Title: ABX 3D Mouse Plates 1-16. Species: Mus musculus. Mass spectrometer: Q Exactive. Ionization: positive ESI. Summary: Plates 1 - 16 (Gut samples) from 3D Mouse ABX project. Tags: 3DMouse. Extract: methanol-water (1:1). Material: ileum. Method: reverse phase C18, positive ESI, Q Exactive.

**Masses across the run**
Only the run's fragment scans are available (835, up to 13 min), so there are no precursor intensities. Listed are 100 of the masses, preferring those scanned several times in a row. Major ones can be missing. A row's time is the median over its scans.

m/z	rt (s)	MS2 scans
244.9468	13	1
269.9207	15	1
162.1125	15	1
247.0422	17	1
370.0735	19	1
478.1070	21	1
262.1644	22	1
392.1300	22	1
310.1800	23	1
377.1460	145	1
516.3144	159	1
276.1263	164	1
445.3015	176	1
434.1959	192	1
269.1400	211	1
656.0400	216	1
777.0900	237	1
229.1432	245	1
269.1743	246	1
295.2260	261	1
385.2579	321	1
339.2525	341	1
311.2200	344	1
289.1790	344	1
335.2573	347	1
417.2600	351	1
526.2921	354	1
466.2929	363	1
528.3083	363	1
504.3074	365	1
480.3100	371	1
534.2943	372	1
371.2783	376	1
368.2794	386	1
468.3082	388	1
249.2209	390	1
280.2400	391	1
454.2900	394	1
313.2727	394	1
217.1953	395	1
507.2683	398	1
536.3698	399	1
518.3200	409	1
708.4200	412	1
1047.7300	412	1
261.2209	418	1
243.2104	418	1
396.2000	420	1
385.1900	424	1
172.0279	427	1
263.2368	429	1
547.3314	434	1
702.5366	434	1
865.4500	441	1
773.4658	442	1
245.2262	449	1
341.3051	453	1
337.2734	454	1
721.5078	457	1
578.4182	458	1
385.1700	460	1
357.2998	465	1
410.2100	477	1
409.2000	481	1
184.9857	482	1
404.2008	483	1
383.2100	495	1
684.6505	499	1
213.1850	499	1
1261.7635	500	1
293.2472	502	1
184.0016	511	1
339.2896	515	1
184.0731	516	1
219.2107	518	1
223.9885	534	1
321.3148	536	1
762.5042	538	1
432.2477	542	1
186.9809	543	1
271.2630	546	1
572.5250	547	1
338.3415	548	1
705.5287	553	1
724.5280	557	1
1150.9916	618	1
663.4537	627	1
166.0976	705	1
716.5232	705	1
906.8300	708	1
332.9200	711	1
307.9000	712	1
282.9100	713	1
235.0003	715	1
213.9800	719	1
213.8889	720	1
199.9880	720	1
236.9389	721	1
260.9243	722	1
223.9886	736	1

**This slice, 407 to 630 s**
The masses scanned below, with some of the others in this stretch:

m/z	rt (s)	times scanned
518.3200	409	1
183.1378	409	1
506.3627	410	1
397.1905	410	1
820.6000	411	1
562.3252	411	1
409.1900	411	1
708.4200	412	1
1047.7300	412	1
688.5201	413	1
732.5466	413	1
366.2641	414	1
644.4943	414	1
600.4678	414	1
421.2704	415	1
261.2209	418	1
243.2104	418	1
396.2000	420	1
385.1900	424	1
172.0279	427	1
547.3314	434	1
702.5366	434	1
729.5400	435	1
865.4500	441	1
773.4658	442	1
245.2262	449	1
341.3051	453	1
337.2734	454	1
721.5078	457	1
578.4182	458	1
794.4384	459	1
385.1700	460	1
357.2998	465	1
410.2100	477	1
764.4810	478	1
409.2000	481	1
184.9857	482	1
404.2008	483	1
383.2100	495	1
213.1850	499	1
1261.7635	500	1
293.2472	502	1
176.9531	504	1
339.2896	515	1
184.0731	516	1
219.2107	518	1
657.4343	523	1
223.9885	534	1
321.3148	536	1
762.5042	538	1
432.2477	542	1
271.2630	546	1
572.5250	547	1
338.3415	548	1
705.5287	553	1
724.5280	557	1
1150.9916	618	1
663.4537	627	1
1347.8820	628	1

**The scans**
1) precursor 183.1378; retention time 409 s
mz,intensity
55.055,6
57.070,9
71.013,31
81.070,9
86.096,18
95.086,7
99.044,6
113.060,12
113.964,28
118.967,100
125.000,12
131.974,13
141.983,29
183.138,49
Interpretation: Low-mass fragments fit 113.060 C6H9O2+, 99.044 C5H7O2+, 95.086 C7H11+, 81.070 C6H9+, 71.013 C3H3O2+, 57.070 C4H9+, 55.055 C4H7+. No confident formula. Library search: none.

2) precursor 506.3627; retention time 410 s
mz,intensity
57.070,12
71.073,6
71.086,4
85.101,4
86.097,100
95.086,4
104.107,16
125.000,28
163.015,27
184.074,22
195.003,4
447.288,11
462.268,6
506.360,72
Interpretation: Likely the lipid LPC 18:0 (C26H54NO7P, [M+H-H2O]+). Confidence 0.87.
Fragment ions:
- m/z 506.360 C26H53NO6P+ (precursor)
- m/z 447.288 C23H44O6P+ loss of C3H9N
- m/z 184.074 C5H15NO4P+
- m/z 163.015 C5H8O4P+
- m/z 125.000 C2H6O4P+
- m/z 104.107 C5H14NO+
- m/z 86.097 C5H12N+
- m/z 71.086 C5H11+
- m/z 57.070 C4H9+

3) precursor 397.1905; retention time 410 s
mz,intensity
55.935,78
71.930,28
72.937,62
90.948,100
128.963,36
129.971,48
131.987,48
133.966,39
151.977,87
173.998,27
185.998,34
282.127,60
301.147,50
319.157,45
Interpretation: Probably not a sample metabolite as such: iron adduct ion, FeC16H38N2O3Cl+. Confidence 0.71.

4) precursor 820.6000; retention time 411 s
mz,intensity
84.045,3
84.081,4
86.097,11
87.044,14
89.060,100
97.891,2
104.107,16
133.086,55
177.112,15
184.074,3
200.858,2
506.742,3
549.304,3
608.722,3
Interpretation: Ion formula probably C40H86NO15+. Confidence 0.65.
Candidates for C40H82O15 [M+NH4]+, with the chance of each:
- 36% CCCCCCCCCCCCOCCOCCOCCOCCOCCOCCOCCOCCOCCOCCOCCOCCOCCOCCO
- 64% something else
Fragment ions:
- m/z 177.112 C8H17O4+
- m/z 133.086 C6H13O3+
- m/z 89.060 C4H9O2+
- m/z 87.044 C4H7O2+

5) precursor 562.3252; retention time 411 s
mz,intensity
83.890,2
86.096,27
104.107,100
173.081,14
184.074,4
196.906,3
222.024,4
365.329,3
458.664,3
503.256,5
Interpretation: Low-mass fragments fit 104.107 C5H14NO+, 86.096 C5H12N+. Often a marker: 104.107 (choline); isomers are possible. No confident formula. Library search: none.

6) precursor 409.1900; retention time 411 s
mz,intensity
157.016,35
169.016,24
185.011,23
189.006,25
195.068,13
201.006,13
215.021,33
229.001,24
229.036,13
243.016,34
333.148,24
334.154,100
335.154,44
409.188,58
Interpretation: Likely metal adduct ion. Confidence 0.73.

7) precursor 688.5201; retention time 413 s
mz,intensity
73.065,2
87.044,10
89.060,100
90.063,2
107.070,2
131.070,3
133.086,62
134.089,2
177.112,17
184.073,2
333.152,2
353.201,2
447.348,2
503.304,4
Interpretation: Ion C34H74NO12+, likely [M+NH4]+ of C34H70O12; structure open. Confidence 0.88. Likely class: Organooxygen compounds.
Candidates for C34H70O12 [M+NH4]+, with the chance of each:
- 36% CCCCCCCCCCCCOCCOCCOCCOCCOCCOCCOCCOCCOCCOCCOCCO
- 4% CCCCCCCCCCC(C)OCCOCCOCCOCCOCCOCCOCCOCCOCCOCCOCCO (in silico)
- 60% something else
Fragment ions:
- m/z 177.112 C8H17O4+
- m/z 133.086 C6H13O3+
- m/z 89.060 C4H9O2+
- m/z 87.044 C4H7O2+

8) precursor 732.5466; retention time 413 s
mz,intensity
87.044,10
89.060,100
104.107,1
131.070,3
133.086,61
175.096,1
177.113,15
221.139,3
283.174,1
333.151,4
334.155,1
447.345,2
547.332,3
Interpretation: [M+NH4]+ of C36H74O13; a weak lead is CCCCCCCCCCCCOCCOCCOCCOCCOCCOCCOCCOCCOCCOCCOCCOCCO or something close to it. Confidence 0.52. Likely class: Organooxygen compounds.
Fragment ions:
- m/z 177.113 C8H17O4+
- m/z 133.086 C6H13O3+
- m/z 89.060 C4H9O2+
- m/z 87.044 C4H7O2+

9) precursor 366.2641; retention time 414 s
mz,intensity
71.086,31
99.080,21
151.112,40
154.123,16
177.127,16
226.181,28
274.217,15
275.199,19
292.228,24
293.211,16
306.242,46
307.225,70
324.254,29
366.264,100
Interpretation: Composition C21H36NO4+; not identified further. Confidence 0.99.
Fragment ions:
- m/z 366.264 C21H36NO4+ (precursor)
- m/z 324.254 C19H34NO3+ loss of C2H2O
- m/z 306.242 C19H32NO2+ loss of C2H4O2
- m/z 293.211 C18H29O3+ loss of C3H7NO
- m/z 292.228 C18H30NO2+ loss of C3H6O2
- m/z 275.199 C18H27O2+ loss of C3H9NO2
- m/z 274.217 C18H28NO+ loss of C3H8O3
- m/z 226.181 C13H24NO2+
- m/z 177.127 C12H17O+
- m/z 154.123 C9H16NO+
- m/z 151.112 C10H15O+
- m/z 99.080 C6H11O+
- m/z 71.086 C5H11+

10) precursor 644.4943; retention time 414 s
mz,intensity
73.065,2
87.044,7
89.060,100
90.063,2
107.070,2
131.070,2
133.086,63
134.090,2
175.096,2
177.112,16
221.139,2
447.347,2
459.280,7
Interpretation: Ion C32H70NO11+, likely [M+NH4]+ of C32H66O11; structure open. Confidence 0.90. Likely class: Organooxygen compounds.
Candidates for C32H66O11 [M+NH4]+, with the chance of each:
- 37% CCCCCCCCCCCCOCCOCCOCCOCCOCCOCCOCCOCCOCCOCCO
- 6% CC(C)CC(C)CC(CC(C)C)OCCOCCOCCOCCOCCOCCOCCOCCOCCOCCO
- 4% CCCCCCCCCCC(C)OCCOCCOCCOCCOCCOCCOCCOCCOCCOCCO (in silico)
- 53% something else
Fragment ions:
- m/z 459.280 C20H43O11+
- m/z 177.112 C8H17O4+
- m/z 133.086 C6H13O3+
- m/z 89.060 C4H9O2+
- m/z 87.044 C4H7O2+

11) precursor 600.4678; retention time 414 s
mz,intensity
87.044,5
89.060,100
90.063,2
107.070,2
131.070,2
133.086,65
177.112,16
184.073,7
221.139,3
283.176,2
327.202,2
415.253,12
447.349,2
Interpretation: Likely Polidocanol, CCCCCCCCCCCCOCCOCCOCCOCCOCCOCCOCCOCCOCCO or a close isomer (C30H62O10, [M+NH4]+). Confidence 0.86. Likely class: Organooxygen compounds.
Fragment ions:
- m/z 415.253 C18H39O10+
- m/z 177.112 C8H17O4+
- m/z 133.086 C6H13O3+
- m/z 89.060 C4H9O2+
- m/z 87.044 C4H7O2+

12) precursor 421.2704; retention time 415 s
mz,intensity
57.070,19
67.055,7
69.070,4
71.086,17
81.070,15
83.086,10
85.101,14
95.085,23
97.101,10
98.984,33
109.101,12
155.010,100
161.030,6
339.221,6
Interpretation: Ion formula probably C21H42O6P+. Confidence 0.74. Likely class: Glycerophospholipids.
Candidates for C21H41O6P [M+H]+, with the chance of each:
- 41% CPA(18:0/0:0), CCCCCCCCCCCCCCCCCC(=O)OCC1COP(=O)(O)O1
- 59% something else
Fragment ions:
- m/z 155.010 C3H8O5P+
- m/z 109.101 C8H13+
- m/z 98.984 H4O4P+
- m/z 97.101 C7H13+
- m/z 95.085 C7H11+
- m/z 85.101 C6H13+
- m/z 83.086 C6H11+
- m/z 81.070 C6H9+
- m/z 71.086 C5H11+
- m/z 67.055 C5H7+
- m/z 57.070 C4H9+

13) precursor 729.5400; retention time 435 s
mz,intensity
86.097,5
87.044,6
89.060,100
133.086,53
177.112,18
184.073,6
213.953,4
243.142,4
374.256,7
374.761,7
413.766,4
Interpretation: Ion C37H77O13+, likely [M+H]+ of C37H76O13; structure open. Confidence 0.80. Likely class: Organooxygen compounds.
Candidates for C37H76O13 [M+H]+, with the chance of each:
- 23% CCCCCCCCCCCCCOCCOCCOCCOCCOCCOCCOCCOCCOCCOCCOCCOCCO
- 77% something else
Fragment ions:
- m/z 177.112 C8H17O4+
- m/z 133.086 C6H13O3+
- m/z 89.060 C4H9O2+
- m/z 87.044 C4H7O2+

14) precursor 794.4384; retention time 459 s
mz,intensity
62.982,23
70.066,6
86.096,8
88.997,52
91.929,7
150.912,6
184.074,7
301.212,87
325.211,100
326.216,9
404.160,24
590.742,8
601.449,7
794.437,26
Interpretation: Low-mass fragments fit 86.096 C5H12N+, 70.066 C4H8N+. No confident formula. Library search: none.

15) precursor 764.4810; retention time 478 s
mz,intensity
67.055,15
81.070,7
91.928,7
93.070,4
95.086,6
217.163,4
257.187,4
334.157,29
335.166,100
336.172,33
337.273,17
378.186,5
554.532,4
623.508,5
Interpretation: Low-mass fragments fit 95.086 C7H11+, 81.070 C6H9+, 67.055 C5H7+. No confident formula. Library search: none.

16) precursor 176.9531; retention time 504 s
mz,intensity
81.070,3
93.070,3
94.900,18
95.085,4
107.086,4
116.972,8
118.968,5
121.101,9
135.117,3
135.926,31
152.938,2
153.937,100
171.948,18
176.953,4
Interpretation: Likely inorganic or metal-containing ion. Confidence 0.80.

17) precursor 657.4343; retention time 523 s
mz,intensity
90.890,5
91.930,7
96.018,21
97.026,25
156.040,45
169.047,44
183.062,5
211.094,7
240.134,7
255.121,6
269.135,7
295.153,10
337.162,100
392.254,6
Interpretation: Formula candidates: C37H62NaO8+ 0.14. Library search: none.

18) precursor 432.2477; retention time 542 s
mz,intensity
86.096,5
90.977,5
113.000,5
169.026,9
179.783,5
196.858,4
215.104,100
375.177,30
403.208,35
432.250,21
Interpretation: Formula candidates: C19H40NNaO6P+ 0.21. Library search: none.

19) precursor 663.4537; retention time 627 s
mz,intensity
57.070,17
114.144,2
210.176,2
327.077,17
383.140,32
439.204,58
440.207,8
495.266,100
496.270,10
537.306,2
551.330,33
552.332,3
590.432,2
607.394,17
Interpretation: Likely Tris(2,4-di-tert-butylphenyl)phosphate, CC(C)(C)c1ccc(OP(=O)(Oc2ccc(C(C)(C)C)cc2C(C)(C)C)Oc2ccc(C(C)(C)C)cc2C(C)(C)C)c(C(C)(C)C)c1 (C42H63O4P, [M+H]+). Confidence 0.82. Likely class: Organic phosphoric acids and derivatives.
Candidates for C42H63O4P [M+H]+, with the chance of each:
- 82% Tris(2,4-di-tert-butylphenyl)phosphate, CC(C)(C)c1ccc(OP(=O)(Oc2ccc(C(C)(C)C)cc2C(C)(C)C)Oc2ccc(C(C)(C)C)cc2C(C)(C)C)c(C(C)(C)C)c1
- 18% something else
Fragment ions:
- m/z 607.394 C38H56O4P+ loss of C4H8
- m/z 551.330 C34H48O4P+
- m/z 495.266 C30H40O4P+
- m/z 439.204 C26H32O4P+
- m/z 383.140 C22H24O4P+
- m/z 327.077 C18H16O4P+
- m/z 57.070 C4H9+ (piece *C(C)(C)C)

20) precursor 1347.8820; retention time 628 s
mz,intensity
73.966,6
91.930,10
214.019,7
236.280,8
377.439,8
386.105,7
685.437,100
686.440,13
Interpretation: Appears at about the same time as scan 19, and together they fit one molecule, C42H63O4P, as [M+H]+ there and [2M+Na]+ here. The ion is then C84H126NaO8P2+.

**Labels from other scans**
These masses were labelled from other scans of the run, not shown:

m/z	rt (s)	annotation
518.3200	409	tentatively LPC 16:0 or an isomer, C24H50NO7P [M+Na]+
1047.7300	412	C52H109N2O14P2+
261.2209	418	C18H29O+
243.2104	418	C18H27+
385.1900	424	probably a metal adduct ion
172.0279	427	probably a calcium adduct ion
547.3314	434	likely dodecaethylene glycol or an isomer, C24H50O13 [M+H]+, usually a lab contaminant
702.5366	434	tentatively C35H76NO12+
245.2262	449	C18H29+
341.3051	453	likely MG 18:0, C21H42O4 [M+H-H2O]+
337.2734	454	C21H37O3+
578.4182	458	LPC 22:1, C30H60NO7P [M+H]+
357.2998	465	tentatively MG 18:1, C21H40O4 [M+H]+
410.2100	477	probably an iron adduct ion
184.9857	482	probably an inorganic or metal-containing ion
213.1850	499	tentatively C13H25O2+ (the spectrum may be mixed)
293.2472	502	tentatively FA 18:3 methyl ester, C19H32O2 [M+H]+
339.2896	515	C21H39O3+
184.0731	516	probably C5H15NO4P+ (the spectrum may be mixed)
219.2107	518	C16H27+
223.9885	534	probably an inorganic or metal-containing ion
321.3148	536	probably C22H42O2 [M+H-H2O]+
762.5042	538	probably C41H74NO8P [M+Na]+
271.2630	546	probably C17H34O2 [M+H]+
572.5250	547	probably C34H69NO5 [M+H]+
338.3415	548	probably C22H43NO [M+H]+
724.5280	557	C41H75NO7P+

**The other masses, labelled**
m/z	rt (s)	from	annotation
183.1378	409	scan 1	not assigned
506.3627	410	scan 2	likely LPC 18:0, C26H54NO7P [M+H-H2O]+
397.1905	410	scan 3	probably an iron adduct ion
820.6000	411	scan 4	tentatively C40H86NO15+
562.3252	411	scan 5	not assigned
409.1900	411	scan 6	probably a metal adduct ion
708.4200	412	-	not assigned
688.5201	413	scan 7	probably C34H70O12 [M+NH4]+, in a PEG-type series, so probably a contaminant
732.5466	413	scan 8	tentatively CCCCCCCCCCCCOCCOCCOCCOCCOCCOCCOCCOCCOCCOCCOCCOCCO or an isomer, C36H74O13 [M+NH4]+, usually a lab contaminant
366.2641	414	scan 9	C21H36NO4+
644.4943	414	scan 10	probably C32H66O11 [M+NH4]+, in a PEG-type series, so probably a contaminant
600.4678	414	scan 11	likely Polidocanol or an isomer, C30H62O10 [M+NH4]+, usually a lab contaminant
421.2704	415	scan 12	tentatively C21H42O6P+
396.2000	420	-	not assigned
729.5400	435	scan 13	probably C37H76O13 [M+H]+
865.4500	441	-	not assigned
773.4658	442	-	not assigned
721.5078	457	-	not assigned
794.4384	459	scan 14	not assigned
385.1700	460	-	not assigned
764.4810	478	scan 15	not assigned
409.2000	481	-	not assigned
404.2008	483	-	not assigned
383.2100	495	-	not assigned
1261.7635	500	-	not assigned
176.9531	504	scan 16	probably an inorganic or metal-containing ion
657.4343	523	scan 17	not assigned
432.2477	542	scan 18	not assigned
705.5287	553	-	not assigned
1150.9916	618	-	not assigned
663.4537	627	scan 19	likely Tris(2,4-di-tert-butylphenyl)phosphate, C42H63O4P [M+H]+, usually a lab contaminant
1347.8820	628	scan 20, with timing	probably [2M+Na]+ of the molecule that gives 663.4537 (likely Tris(2,4-di-tert-butylphenyl)phosphate), usually a lab contaminant

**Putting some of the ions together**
- At 627 s, 2 masses probably come from one molecule, likely Tris(2,4-di-tert-butylphenyl)phosphate (C42H63O4P), usually a lab contaminant: 663.4537 [M+H]+ and 1347.8820 [2M+Na]+.